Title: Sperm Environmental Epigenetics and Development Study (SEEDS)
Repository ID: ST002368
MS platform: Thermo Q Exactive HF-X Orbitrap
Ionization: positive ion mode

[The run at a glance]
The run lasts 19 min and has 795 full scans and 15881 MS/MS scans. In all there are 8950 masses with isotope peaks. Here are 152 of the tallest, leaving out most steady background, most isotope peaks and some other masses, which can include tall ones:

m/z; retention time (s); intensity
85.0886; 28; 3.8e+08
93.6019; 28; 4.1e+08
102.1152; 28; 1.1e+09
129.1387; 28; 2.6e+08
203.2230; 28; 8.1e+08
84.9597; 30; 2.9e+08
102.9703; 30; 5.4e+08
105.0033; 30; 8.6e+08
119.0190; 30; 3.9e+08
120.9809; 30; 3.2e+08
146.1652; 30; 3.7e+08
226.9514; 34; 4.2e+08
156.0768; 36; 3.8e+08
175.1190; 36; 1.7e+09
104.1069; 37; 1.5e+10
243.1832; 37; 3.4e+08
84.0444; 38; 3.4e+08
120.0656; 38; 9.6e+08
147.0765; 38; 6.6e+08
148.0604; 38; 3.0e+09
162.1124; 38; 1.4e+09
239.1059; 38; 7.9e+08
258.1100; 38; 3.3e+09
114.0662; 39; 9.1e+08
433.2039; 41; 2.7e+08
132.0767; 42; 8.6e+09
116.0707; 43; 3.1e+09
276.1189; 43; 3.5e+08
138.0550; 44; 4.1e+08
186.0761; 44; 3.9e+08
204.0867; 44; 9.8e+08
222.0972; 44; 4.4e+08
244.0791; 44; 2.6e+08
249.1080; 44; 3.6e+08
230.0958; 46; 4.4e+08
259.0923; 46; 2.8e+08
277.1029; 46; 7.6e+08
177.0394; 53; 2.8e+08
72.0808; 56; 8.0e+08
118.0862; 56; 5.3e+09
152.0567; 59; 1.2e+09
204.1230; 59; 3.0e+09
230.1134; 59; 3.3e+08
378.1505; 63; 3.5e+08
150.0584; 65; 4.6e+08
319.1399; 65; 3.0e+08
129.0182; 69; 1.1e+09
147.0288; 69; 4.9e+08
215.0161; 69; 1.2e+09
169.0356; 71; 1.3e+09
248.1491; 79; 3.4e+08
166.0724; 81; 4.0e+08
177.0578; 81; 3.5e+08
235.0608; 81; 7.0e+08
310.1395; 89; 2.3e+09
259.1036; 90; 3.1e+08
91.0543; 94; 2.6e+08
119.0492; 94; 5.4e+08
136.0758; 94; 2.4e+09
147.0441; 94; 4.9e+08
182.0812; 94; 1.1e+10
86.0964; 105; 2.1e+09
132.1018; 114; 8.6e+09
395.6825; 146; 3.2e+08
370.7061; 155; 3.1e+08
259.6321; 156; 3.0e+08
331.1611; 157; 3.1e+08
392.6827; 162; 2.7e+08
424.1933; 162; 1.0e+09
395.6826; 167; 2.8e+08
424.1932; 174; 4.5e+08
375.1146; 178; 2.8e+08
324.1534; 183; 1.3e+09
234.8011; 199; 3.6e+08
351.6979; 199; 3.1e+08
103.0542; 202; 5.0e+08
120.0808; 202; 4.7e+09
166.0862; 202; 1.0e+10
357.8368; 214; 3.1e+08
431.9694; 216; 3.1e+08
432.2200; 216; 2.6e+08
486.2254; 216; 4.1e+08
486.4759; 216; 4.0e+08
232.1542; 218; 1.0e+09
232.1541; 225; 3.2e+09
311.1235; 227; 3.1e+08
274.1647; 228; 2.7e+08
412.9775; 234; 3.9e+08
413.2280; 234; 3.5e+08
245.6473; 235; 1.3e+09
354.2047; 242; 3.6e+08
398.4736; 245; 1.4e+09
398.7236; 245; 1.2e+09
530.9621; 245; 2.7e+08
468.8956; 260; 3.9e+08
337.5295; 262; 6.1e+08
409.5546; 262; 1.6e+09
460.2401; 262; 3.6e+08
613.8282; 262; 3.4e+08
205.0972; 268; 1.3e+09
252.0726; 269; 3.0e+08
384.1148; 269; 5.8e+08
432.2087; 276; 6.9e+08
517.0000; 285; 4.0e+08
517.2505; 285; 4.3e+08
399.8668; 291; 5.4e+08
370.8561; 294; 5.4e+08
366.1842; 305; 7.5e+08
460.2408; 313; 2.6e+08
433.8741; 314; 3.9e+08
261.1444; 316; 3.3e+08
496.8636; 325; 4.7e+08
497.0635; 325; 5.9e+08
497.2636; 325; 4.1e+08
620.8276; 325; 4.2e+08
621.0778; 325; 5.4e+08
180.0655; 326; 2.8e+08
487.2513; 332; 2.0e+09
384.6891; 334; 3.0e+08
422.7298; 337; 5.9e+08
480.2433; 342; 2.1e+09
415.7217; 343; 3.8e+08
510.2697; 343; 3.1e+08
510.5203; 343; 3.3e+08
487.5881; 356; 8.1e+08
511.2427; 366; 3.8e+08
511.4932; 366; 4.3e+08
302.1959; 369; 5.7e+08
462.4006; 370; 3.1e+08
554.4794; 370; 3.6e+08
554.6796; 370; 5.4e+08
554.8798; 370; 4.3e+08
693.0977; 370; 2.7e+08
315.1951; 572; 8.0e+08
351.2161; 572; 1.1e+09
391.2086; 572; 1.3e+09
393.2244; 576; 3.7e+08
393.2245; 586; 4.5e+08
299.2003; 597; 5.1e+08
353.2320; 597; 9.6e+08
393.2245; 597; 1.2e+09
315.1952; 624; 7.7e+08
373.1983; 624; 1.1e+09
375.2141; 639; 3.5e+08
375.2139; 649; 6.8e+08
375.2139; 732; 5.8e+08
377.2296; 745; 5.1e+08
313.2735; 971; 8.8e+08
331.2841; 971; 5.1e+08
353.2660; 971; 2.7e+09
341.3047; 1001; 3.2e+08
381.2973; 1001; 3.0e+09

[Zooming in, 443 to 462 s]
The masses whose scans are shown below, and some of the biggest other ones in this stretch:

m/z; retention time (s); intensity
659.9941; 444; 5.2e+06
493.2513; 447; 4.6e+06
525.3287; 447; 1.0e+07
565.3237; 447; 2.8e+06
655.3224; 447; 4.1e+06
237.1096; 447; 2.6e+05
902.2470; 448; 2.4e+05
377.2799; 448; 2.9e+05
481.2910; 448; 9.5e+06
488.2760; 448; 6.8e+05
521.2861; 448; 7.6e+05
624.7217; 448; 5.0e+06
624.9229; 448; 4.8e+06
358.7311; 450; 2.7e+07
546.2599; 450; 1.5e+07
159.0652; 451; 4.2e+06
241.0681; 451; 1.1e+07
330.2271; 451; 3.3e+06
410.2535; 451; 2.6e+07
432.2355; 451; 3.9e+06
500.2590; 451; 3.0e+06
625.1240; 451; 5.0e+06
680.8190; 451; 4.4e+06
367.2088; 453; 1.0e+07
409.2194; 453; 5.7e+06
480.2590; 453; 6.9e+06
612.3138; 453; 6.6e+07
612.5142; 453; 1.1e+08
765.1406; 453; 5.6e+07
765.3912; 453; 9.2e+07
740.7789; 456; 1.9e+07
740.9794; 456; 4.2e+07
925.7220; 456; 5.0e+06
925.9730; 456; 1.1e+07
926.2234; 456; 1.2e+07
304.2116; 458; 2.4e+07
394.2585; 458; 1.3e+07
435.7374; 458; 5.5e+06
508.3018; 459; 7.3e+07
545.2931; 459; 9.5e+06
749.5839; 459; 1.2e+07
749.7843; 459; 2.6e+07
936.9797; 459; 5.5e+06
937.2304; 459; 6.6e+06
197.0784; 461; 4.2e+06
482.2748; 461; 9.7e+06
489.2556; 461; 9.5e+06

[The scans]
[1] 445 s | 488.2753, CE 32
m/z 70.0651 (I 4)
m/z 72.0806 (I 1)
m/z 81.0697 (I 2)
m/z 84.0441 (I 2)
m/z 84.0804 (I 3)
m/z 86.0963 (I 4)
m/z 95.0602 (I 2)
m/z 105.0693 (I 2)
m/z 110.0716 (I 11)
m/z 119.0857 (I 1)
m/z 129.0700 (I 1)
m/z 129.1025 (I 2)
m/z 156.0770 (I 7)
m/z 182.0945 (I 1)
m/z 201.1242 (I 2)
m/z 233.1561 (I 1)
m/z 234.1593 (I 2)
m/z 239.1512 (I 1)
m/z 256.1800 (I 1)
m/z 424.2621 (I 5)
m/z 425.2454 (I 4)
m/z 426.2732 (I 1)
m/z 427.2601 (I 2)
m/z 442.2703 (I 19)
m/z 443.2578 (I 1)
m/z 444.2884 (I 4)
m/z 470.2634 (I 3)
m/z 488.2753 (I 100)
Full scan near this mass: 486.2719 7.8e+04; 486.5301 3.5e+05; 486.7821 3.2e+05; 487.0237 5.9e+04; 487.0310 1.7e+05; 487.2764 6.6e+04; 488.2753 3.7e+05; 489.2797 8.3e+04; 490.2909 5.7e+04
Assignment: Tentative composition C26H38N3O6+. Estimated probability 0.63.
Peak formulas, by exact mass: 70.0651 = C4H8N+ | 72.0806 = C4H10N+ | 81.0697 = C6H9+ | 84.0441 = C4H6NO+ | 84.0804 = C5H10N+ | 86.0963 = C5H12N+ | 95.0602 = C5H7N2+ | 105.0693 = C8H9+ | 110.0716 = C5H8N3+ | 119.0857 = C9H11+ | 129.0700 = C10H9+ | 129.1025 = C6H13N2O+ | 156.0770 = C6H10N3O2+ | 201.1242 = C9H17N2O3+ | 234.1593 = C13H20N3O+ | 256.1800 = C16H22N3+ | 427.2601 = C25H35N2O4+ | 442.2703 = C25H36N3O4+ | 488.2753 = C26H38N3O6+ (precursor)

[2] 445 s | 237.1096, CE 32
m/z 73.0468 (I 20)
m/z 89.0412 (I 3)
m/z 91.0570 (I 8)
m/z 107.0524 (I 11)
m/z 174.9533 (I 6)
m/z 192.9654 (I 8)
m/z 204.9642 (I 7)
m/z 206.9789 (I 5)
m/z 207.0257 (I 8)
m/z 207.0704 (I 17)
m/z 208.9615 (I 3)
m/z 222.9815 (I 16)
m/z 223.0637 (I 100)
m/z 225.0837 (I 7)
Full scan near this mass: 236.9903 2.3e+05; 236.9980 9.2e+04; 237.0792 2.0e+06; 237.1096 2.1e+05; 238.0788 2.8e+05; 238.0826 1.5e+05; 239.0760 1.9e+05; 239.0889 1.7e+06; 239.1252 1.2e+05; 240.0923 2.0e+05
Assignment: Likely siloxane background ion. Estimated probability 0.95. The spectrum may be mixed.

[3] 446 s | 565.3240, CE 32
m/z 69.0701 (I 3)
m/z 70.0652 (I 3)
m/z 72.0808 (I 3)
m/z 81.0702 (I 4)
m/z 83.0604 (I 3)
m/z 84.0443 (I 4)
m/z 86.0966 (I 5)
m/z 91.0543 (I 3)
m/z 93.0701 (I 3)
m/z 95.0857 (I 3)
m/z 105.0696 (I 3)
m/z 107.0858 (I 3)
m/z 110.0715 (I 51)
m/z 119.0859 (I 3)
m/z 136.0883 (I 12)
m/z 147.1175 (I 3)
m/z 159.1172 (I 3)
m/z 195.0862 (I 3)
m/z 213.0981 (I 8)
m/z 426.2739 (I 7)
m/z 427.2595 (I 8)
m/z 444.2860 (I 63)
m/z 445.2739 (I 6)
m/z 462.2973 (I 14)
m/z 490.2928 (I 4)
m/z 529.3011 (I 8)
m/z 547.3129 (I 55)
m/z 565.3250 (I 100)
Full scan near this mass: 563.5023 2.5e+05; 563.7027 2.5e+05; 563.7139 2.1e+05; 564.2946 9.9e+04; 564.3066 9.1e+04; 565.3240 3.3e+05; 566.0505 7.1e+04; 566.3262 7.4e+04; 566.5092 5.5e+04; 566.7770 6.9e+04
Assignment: Tentative composition C28H45N4O8+. Estimated probability 0.63.
Peak formulas, by exact mass: 69.0701 = C5H9+ | 72.0808 = C4H10N+ | 81.0702 = C6H9+ | 83.0604 = C4H7N2+ | 84.0443 = C4H6NO+ | 86.0966 = C5H12N+ | 91.0543 = C7H7+ | 93.0701 = C7H9+ | 95.0857 = C7H11+ | 105.0696 = C8H9+ | 107.0858 = C8H11+ | 110.0715 = C5H8N3+ | 119.0859 = C9H11+ | 136.0883 = C9H12O+• | 147.1175 = C11H15+ | 159.1172 = C12H15+ | 195.0862 = C7H15O6+ | 213.0981 = C8H13N4O3+ | 426.2739 = C25H36N3O3+ | 427.2595 = C25H35N2O4+ | 444.2860 = C25H38N3O4+ | 462.2973 = C25H40N3O5+ | 529.3011 = C28H41N4O6+ | 547.3129 = C28H43N4O7+ | 565.3250 = C28H45N4O8+ (precursor)

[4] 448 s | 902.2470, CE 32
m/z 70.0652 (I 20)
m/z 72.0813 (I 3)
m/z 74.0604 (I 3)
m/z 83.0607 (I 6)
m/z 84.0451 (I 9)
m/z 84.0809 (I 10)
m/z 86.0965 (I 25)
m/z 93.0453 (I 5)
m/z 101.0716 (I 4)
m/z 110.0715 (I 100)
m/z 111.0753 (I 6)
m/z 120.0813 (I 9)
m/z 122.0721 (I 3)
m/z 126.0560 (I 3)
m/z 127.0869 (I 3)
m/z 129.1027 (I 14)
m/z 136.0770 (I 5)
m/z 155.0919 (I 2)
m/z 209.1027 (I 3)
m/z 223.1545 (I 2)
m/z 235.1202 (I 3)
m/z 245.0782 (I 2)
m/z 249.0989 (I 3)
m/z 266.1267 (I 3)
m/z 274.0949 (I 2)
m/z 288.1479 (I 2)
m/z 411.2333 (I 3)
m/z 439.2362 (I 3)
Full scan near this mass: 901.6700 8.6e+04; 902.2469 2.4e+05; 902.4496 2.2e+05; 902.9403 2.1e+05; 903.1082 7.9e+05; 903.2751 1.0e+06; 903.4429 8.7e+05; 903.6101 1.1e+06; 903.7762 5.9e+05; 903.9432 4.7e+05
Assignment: Small ions: 129.1027 C6H13N2O+, 120.0813 C8H10N+, 110.0715 C5H8N3+, 93.0453 C5H5N2+, 86.0965 C5H12N+, 84.0809 C5H10N+, 83.0607 C4H7N2+, 70.0652 C4H8N+. Commonly read as 110.0715 (histidine immonium), 86.0965 (leucine or isoleucine immonium), 70.0652 (proline immonium), though other structures fit. The spectrum may be mixed.

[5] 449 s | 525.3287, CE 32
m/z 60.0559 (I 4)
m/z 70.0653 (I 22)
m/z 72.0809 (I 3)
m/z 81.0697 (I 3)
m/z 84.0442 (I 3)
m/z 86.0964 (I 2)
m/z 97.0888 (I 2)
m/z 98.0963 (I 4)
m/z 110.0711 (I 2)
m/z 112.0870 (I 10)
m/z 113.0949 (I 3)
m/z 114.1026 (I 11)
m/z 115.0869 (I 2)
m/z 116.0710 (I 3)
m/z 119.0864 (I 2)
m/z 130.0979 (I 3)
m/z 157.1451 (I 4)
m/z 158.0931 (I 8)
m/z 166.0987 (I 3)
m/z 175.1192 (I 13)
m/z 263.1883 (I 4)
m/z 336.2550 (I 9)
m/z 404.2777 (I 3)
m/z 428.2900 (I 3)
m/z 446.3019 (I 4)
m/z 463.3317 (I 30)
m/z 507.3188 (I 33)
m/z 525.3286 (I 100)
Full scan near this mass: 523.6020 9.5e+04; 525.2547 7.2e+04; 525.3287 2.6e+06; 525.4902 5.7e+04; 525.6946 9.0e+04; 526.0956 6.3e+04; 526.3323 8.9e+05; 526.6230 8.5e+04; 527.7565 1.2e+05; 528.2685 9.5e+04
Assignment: Ion C26H45N4O7+, likely [M+H]+ of C26H44N4O7; structure open. Estimated probability 0.92.
Peak formulas, by exact mass: 70.0653 = C4H8N+ | 72.0809 = C4H10N+ | 81.0697 = C6H9+ | 84.0442 = C4H6NO+ | 86.0964 = C5H12N+ | 98.0963 = C6H12N+ | 110.0711 = C5H8N3+ | 112.0870 = C5H10N3+ | 114.1026 = C5H12N3+ | 115.0869 = C5H11N2O+ | 116.0710 = C5H10NO2+ | 119.0864 = C9H11+ | 130.0979 = C5H12N3O+ | 157.1451 = C7H17N4+ | 158.0931 = C6H12N3O2+ | 175.1192 = C6H15N4O2+ | 263.1883 = C16H25NO2+• | 336.2550 = C23H32N2+• | 428.2900 = C25H38N3O3+ | 446.3019 = C25H40N3O4+ | 507.3188 = C26H43N4O6+ | 525.3286 = C26H45N4O7+ (precursor)

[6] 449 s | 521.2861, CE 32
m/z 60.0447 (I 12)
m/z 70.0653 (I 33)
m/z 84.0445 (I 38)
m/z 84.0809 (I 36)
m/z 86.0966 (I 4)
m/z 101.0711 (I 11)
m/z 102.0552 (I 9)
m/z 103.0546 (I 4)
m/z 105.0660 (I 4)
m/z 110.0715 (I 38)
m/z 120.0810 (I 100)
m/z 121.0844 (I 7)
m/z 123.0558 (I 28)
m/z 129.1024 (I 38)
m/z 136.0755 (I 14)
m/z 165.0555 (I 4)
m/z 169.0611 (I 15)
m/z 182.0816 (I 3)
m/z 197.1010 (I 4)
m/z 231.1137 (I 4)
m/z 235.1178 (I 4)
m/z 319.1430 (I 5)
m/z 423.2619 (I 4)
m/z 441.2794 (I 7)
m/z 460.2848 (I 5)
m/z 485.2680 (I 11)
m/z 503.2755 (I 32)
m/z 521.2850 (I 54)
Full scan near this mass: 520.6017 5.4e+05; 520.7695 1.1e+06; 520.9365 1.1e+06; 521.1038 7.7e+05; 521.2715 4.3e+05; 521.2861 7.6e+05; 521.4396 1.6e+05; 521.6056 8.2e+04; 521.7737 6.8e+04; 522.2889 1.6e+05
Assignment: Tentative composition C27H41N2O8+. Another ion of the same compound would help confirm this. Estimated probability 0.89. The spectrum may be mixed.
Peak formulas, by exact mass: 60.0447 = C2H6NO+ | 70.0653 = C4H8N+ | 84.0445 = C4H6NO+ | 84.0809 = C5H10N+ | 101.0711 = C4H9N2O+ | 102.0552 = C4H8NO2+ | 103.0546 = C8H7+ | 105.0660 = C3H9N2O2+ | 120.0810 = C8H10N+ | 123.0558 = C6H7N2O+ | 129.1024 = C6H13N2O+ | 136.0755 = C8H10NO+ | 165.0555 = C9H9O3+ | 169.0611 = C7H9N2O3+ | 503.2755 = C27H39N2O7+ | 521.2850 = C27H41N2O8+ (precursor)

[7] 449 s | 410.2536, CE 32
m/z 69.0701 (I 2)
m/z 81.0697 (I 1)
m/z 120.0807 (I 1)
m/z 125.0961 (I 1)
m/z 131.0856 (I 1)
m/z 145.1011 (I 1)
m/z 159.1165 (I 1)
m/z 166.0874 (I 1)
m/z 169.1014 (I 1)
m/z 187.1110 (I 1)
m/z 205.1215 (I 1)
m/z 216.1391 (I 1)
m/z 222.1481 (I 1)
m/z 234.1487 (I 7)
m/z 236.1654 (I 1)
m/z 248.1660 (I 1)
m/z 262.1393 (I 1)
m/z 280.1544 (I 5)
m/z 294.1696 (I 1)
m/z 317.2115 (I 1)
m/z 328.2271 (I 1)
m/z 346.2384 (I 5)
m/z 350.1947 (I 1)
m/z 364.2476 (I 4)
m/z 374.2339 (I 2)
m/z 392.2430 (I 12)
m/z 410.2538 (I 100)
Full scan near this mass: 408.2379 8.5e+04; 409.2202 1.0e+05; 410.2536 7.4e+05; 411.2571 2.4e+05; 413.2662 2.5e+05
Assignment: Ion C22H36NO6+, likely [M+H]+ of C22H35NO6; structure open. Estimated probability 0.86.
Peak formulas, by exact mass: 69.0701 = C5H9+ | 81.0697 = C6H9+ | 120.0807 = C8H10N+ | 125.0961 = C8H13O+ | 131.0856 = C10H11+ | 145.1011 = C11H13+ | 159.1165 = C12H15+ | 169.1014 = C13H13+ | 187.1110 = C13H15O+ | 205.1215 = C13H17O2+ | 216.1391 = C14H18NO+ | 222.1481 = C13H20NO2+ | 234.1487 = C14H20NO2+ | 236.1654 = C14H22NO2+ | 280.1544 = C15H22NO4+ | 294.1696 = C16H24NO4+ | 317.2115 = C20H29O3+ | 328.2271 = C21H30NO2+ | 346.2384 = C21H32NO3+ | 364.2476 = C21H34NO4+ | 374.2339 = C22H32NO4+ | 392.2430 = C22H34NO5+ | 410.2538 = C22H36NO6+ (precursor)

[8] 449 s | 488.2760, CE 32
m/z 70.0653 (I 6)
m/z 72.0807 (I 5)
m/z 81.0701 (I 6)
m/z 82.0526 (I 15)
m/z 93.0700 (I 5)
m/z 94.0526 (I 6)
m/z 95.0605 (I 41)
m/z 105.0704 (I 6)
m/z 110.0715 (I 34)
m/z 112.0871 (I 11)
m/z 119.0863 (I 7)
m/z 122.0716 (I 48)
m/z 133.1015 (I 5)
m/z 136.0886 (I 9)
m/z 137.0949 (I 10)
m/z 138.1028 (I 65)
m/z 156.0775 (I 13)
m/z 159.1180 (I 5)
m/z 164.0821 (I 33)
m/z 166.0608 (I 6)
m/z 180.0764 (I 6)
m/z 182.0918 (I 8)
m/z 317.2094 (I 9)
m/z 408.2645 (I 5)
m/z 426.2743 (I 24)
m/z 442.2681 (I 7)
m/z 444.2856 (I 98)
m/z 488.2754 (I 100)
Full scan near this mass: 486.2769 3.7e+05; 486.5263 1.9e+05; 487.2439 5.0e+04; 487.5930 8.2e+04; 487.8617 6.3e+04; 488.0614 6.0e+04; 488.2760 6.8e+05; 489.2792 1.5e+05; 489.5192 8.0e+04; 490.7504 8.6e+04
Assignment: Ion formula C26H38N3O6+; adduct and structure open. Another ion of the same compound would help confirm this. Estimated probability 0.91.
Peak formulas, by exact mass: 70.0653 = C4H8N+ | 72.0807 = C4H10N+ | 81.0701 = C6H9+ | 93.0700 = C7H9+ | 95.0605 = C5H7N2+ | 105.0704 = C8H9+ | 110.0715 = C5H8N3+ | 112.0871 = C5H10N3+ | 119.0863 = C9H11+ | 122.0716 = C6H8N3+ | 133.1015 = C10H13+ | 137.0949 = C7H11N3+• | 138.1028 = C7H12N3+ | 156.0775 = C6H10N3O2+ | 164.0821 = C8H10N3O+ | 166.0608 = C7H8N3O2+ | 180.0764 = C8H10N3O2+ | 182.0918 = C8H12N3O2+ | 408.2645 = C25H34N3O2+ | 426.2743 = C25H36N3O3+ | 444.2856 = C25H38N3O4+ | 488.2754 = C26H38N3O6+ (precursor)

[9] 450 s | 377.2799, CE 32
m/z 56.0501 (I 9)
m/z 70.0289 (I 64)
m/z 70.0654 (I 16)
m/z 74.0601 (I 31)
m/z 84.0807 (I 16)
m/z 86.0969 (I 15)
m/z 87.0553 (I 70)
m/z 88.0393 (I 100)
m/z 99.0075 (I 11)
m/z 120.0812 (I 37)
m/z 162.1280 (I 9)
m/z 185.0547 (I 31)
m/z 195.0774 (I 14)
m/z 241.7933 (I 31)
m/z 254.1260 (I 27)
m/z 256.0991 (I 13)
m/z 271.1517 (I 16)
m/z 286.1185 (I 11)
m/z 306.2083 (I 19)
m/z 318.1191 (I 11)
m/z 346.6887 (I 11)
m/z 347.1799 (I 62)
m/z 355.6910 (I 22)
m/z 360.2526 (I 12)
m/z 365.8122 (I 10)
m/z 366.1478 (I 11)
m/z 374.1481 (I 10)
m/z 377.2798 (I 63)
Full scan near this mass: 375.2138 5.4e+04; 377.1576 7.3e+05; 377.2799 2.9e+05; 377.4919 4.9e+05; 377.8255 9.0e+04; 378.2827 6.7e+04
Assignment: Tentative composition C22H37N2O3+. Estimated probability 0.65. The spectrum may be mixed.
Peak formulas, by exact mass: 56.0501 = C3H6N+ | 70.0289 = C3H4NO+ | 70.0654 = C4H8N+ | 74.0601 = C3H8NO+ | 84.0807 = C5H10N+ | 86.0969 = C5H12N+ | 87.0553 = C3H7N2O+ | 88.0393 = C3H6NO2+ | 99.0075 = C4H3O3+ | 120.0812 = C8H10N+ | 162.1280 = C11H16N+ | 195.0774 = C9H11N2O3+ | 360.2526 = C22H34NO3+ | 377.2798 = C22H37N2O3+ (precursor)

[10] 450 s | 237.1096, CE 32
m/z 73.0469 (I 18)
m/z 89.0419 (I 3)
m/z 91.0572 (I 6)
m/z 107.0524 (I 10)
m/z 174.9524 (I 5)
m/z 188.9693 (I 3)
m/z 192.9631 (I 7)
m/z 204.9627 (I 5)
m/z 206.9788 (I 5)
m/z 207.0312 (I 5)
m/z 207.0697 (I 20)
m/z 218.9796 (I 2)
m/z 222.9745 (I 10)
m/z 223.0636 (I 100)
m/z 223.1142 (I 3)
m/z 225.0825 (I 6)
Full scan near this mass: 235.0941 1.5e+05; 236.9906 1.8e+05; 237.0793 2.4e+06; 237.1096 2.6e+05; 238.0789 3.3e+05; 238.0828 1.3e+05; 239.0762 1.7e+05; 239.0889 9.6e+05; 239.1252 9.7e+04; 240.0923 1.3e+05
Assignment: Likely siloxane background ion. Estimated probability 0.95. The spectrum may be mixed.

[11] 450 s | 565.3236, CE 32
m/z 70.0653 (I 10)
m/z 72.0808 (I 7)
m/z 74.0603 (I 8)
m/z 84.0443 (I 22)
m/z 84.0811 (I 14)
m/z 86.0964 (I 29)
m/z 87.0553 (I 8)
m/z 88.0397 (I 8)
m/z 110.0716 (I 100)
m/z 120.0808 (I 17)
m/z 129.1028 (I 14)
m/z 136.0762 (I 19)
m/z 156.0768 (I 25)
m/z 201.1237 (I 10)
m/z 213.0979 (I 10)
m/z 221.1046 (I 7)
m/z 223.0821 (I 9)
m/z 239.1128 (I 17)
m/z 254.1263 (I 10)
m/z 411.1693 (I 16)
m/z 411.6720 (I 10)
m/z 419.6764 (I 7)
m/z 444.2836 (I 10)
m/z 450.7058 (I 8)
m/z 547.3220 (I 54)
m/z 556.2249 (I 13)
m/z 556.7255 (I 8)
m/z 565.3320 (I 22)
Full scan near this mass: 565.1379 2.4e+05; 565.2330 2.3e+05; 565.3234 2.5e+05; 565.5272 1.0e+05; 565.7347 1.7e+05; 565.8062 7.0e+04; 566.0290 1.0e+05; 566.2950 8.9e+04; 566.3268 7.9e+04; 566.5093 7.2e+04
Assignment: Small ions: 156.0768 C6H10N3O2+, 136.0762 C8H10NO+, 129.1028 C6H13N2O+, 120.0808 C8H10N+, 110.0716 C5H8N3+, 88.0397 C3H6NO2+, 87.0553 C3H7N2O+, 86.0964 C5H12N+, 84.0811 C5H10N+, 84.0443 C4H6NO+, 74.0603 C3H8NO+, 72.0808 C4H10N+, 70.0653 C4H8N+. Commonly read as 136.0762 (tyrosine immonium), 120.0808 (phenylalanine immonium), 110.0716 (histidine immonium), though other structures fit. The spectrum may be mixed.

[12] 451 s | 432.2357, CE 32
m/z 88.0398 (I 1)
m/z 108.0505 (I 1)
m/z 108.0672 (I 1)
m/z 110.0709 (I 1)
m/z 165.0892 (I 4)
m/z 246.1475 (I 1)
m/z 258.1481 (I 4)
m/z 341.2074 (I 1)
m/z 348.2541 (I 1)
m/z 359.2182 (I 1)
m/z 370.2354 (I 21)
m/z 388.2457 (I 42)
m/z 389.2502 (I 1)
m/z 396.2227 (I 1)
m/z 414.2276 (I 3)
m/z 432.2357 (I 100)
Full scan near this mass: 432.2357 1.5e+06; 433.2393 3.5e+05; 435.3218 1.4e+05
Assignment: Appears at about the same time as scan 7, and the two masses fit one molecule, C22H35NO6, as [M+H]+ there and [M+Na]+ here. So this ion is probably C22H35NNaO6+.
Peak formulas, by exact mass: 165.0892 = C8H14NaO2+ | 258.1481 = C16H20NO2+ | 370.2354 = C21H33NNaO3+ | 388.2457 = C21H35NNaO4+ | 432.2357 = C22H35NNaO6+ (precursor)

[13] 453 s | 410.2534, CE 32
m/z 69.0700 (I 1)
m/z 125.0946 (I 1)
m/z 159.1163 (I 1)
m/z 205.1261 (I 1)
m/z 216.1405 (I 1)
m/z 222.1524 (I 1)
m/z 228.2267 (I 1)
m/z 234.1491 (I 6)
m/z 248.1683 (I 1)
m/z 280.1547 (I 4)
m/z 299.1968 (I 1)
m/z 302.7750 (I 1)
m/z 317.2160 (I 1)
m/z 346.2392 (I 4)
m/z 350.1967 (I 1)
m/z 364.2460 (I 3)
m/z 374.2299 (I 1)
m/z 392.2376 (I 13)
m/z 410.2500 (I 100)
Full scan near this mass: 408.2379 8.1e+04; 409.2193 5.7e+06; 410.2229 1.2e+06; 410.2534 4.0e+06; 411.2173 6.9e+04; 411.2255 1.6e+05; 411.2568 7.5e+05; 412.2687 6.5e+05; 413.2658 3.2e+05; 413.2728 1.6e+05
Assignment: Small ions: 159.1163 C12H15+, 69.0700 C5H9+.

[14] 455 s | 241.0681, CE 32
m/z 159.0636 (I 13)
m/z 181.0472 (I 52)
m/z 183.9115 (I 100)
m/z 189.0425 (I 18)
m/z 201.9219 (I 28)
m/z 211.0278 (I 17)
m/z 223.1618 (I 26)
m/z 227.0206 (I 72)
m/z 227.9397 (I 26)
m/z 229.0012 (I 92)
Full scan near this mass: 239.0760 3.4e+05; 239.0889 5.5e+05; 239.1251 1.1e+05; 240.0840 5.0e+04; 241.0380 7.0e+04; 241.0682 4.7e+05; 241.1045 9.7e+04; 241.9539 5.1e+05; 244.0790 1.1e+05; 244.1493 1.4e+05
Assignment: Ion formula C9H14NaO6+; adduct and structure open. Some main peaks are unassigned, so the spectrum may be mixed.

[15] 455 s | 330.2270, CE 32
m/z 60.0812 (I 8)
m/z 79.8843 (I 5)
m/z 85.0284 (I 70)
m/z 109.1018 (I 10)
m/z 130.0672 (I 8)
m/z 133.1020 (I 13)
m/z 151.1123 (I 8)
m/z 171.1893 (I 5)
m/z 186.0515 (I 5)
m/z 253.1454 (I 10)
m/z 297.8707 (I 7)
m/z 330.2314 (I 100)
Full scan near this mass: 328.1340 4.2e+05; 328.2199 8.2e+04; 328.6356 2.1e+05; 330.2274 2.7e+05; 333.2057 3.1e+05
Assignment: acylcarnitine; CAR 10:1;O; C17H31NO5; [M+H]+.
Peak formulas, by exact mass: 60.0812 = C3H10N+ | 85.0284 = C4H5O2+ | 109.1018 = C8H13+ | 133.1020 = C10H13+ | 151.1123 = C10H15O+ | 330.2314 = C17H32NO5+ (precursor)

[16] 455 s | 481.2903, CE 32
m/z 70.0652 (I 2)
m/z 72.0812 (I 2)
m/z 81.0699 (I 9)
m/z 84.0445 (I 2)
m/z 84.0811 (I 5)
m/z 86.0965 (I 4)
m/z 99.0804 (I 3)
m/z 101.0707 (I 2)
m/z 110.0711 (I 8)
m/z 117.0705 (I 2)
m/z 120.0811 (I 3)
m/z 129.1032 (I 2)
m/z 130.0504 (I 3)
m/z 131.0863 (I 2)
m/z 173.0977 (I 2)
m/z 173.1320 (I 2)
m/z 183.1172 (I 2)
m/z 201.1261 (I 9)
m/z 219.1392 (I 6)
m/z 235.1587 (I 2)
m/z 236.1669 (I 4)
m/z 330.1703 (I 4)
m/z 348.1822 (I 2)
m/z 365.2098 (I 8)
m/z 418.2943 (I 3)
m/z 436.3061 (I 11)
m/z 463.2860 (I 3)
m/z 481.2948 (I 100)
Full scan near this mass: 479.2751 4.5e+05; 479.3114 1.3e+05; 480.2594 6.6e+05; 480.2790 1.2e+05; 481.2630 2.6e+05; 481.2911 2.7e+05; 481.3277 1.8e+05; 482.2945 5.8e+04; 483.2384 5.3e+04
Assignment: Small ions: 173.1320 C13H17+, 130.0504 C5H8NO3+, 120.0811 C8H10N+, 117.0705 C9H9+, 110.0711 C5H8N3+, 101.0707 C4H9N2O+, 99.0804 C6H11O+, 86.0965 C5H12N+, 84.0811 C5H10N+, 84.0445 C4H6NO+, 81.0699 C6H9+, 72.0812 C4H10N+, 70.0652 C4H8N+. Commonly read as 120.0811 (phenylalanine immonium), 110.0711 (histidine immonium), 86.0965 (leucine or isoleucine immonium), though other structures fit. The spectrum may be mixed.

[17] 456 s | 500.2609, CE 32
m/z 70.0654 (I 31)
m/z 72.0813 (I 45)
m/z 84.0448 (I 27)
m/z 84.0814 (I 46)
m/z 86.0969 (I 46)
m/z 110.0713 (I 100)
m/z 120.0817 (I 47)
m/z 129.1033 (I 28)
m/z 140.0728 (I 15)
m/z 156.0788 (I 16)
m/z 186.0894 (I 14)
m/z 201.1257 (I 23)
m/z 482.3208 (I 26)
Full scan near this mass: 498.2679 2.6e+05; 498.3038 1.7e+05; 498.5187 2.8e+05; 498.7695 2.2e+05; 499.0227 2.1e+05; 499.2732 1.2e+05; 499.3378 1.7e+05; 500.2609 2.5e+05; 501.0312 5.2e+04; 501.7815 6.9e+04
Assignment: Small ions: 110.0713 C5H8N3+, 86.0969 C5H12N+, 84.0814 C5H10N+, 84.0448 C4H6NO+, 72.0813 C4H10N+, 70.0654 C4H8N+. Commonly read as 110.0713 (histidine immonium), 86.0969 (leucine or isoleucine immonium), 84.0814 (lysine or pipecolate immonium), though other structures fit.

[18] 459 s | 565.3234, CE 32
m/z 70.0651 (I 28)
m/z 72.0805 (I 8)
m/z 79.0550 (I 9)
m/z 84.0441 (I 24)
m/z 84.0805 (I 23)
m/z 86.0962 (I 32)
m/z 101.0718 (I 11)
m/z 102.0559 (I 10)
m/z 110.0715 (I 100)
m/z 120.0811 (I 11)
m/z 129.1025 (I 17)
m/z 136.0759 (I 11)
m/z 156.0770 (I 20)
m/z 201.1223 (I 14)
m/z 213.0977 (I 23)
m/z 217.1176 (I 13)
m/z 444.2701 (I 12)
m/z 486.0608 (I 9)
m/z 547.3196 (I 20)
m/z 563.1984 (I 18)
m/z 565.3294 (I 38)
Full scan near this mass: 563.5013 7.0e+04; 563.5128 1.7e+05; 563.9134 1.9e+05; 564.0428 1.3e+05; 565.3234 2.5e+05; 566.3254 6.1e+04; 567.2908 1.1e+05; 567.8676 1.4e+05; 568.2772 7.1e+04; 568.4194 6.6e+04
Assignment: Small ions: 156.0770 C6H10N3O2+, 136.0759 C8H10NO+, 129.1025 C6H13N2O+, 120.0811 C8H10N+, 110.0715 C5H8N3+, 86.0962 C5H12N+, 84.0805 C5H10N+, 84.0441 C4H6NO+, 72.0805 C4H10N+, 70.0651 C4H8N+. Commonly read as 110.0715 (histidine immonium), 86.0962 (leucine or isoleucine immonium), 84.0805 (lysine or pipecolate immonium), though other structures fit.

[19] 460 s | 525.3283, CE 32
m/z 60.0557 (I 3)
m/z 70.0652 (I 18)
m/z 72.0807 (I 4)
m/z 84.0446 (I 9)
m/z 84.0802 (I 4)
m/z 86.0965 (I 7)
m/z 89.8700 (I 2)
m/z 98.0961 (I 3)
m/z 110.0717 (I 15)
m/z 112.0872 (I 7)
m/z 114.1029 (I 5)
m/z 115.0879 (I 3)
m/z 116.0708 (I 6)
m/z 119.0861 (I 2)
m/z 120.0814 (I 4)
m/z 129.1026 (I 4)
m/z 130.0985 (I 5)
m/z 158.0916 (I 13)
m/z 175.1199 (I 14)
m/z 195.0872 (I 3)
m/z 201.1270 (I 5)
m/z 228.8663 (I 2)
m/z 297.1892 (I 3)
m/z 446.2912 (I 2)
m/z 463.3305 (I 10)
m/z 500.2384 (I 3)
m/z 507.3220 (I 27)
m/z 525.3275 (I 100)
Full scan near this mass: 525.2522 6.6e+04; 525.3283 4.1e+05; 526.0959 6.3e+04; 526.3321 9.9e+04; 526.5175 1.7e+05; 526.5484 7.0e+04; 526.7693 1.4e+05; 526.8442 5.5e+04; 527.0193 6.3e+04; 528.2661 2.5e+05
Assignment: Tentative composition C26H45N4O7+. Estimated probability 0.79.
Peak formulas, by exact mass: 70.0652 = C4H8N+ | 72.0807 = C4H10N+ | 84.0446 = C4H6NO+ | 84.0802 = C5H10N+ | 86.0965 = C5H12N+ | 98.0961 = C6H12N+ | 110.0717 = C5H8N3+ | 112.0872 = C5H10N3+ | 114.1029 = C5H12N3+ | 116.0708 = C5H10NO2+ | 119.0861 = C9H11+ | 120.0814 = C8H10N+ | 129.1026 = C6H13N2O+ | 130.0985 = C5H12N3O+ | 158.0916 = C6H12N3O2+ | 175.1199 = C6H15N4O2+ | 201.1270 = C14H17O+ | 525.3275 = C26H45N4O7+ (precursor)

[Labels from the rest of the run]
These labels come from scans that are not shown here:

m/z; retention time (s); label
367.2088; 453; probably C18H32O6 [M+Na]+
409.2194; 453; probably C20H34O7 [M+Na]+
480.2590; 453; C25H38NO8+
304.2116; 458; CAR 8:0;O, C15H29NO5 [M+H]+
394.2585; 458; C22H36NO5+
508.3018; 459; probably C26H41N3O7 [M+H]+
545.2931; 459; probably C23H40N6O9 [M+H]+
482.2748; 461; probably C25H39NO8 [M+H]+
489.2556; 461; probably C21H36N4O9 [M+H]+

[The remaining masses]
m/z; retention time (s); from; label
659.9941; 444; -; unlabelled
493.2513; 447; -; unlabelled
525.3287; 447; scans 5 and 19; probably C26H44N4O7 [M+H]+
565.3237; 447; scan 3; tentatively C28H45N4O8+
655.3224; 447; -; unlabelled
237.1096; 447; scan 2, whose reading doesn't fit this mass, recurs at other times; unlabelled (perhaps background, or a peak's tail)
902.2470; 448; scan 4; unlabelled
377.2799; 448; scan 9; tentatively C22H37N2O3+ (the spectrum may be mixed)
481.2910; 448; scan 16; unlabelled
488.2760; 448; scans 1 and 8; tentatively C26H38N3O6+
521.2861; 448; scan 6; tentatively C27H41N2O8+ (the spectrum may be mixed)
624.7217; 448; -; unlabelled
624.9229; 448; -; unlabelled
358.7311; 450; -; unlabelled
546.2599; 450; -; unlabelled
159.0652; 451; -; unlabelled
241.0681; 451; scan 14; probably C9H14NaO6+ (the spectrum may be mixed)
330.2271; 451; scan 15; CAR 10:1;O, C17H31NO5 [M+H]+
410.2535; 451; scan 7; probably C22H35NO6 [M+H]+
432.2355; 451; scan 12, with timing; probably [M+Na]+ of the molecule that gives 410.2535 (C22H35NO6)
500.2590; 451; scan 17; unlabelled
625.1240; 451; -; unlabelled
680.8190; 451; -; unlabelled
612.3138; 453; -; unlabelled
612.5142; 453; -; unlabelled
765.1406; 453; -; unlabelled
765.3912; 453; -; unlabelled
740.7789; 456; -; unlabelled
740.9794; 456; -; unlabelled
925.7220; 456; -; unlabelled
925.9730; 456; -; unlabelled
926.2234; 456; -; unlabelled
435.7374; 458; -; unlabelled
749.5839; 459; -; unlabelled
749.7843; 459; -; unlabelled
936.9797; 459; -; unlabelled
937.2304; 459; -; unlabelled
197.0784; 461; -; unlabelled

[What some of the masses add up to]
- At 451 s, 2 masses probably come from one molecule, C22H35NO6: 410.2535 [M+H]+ and 432.2355 [M+Na]+.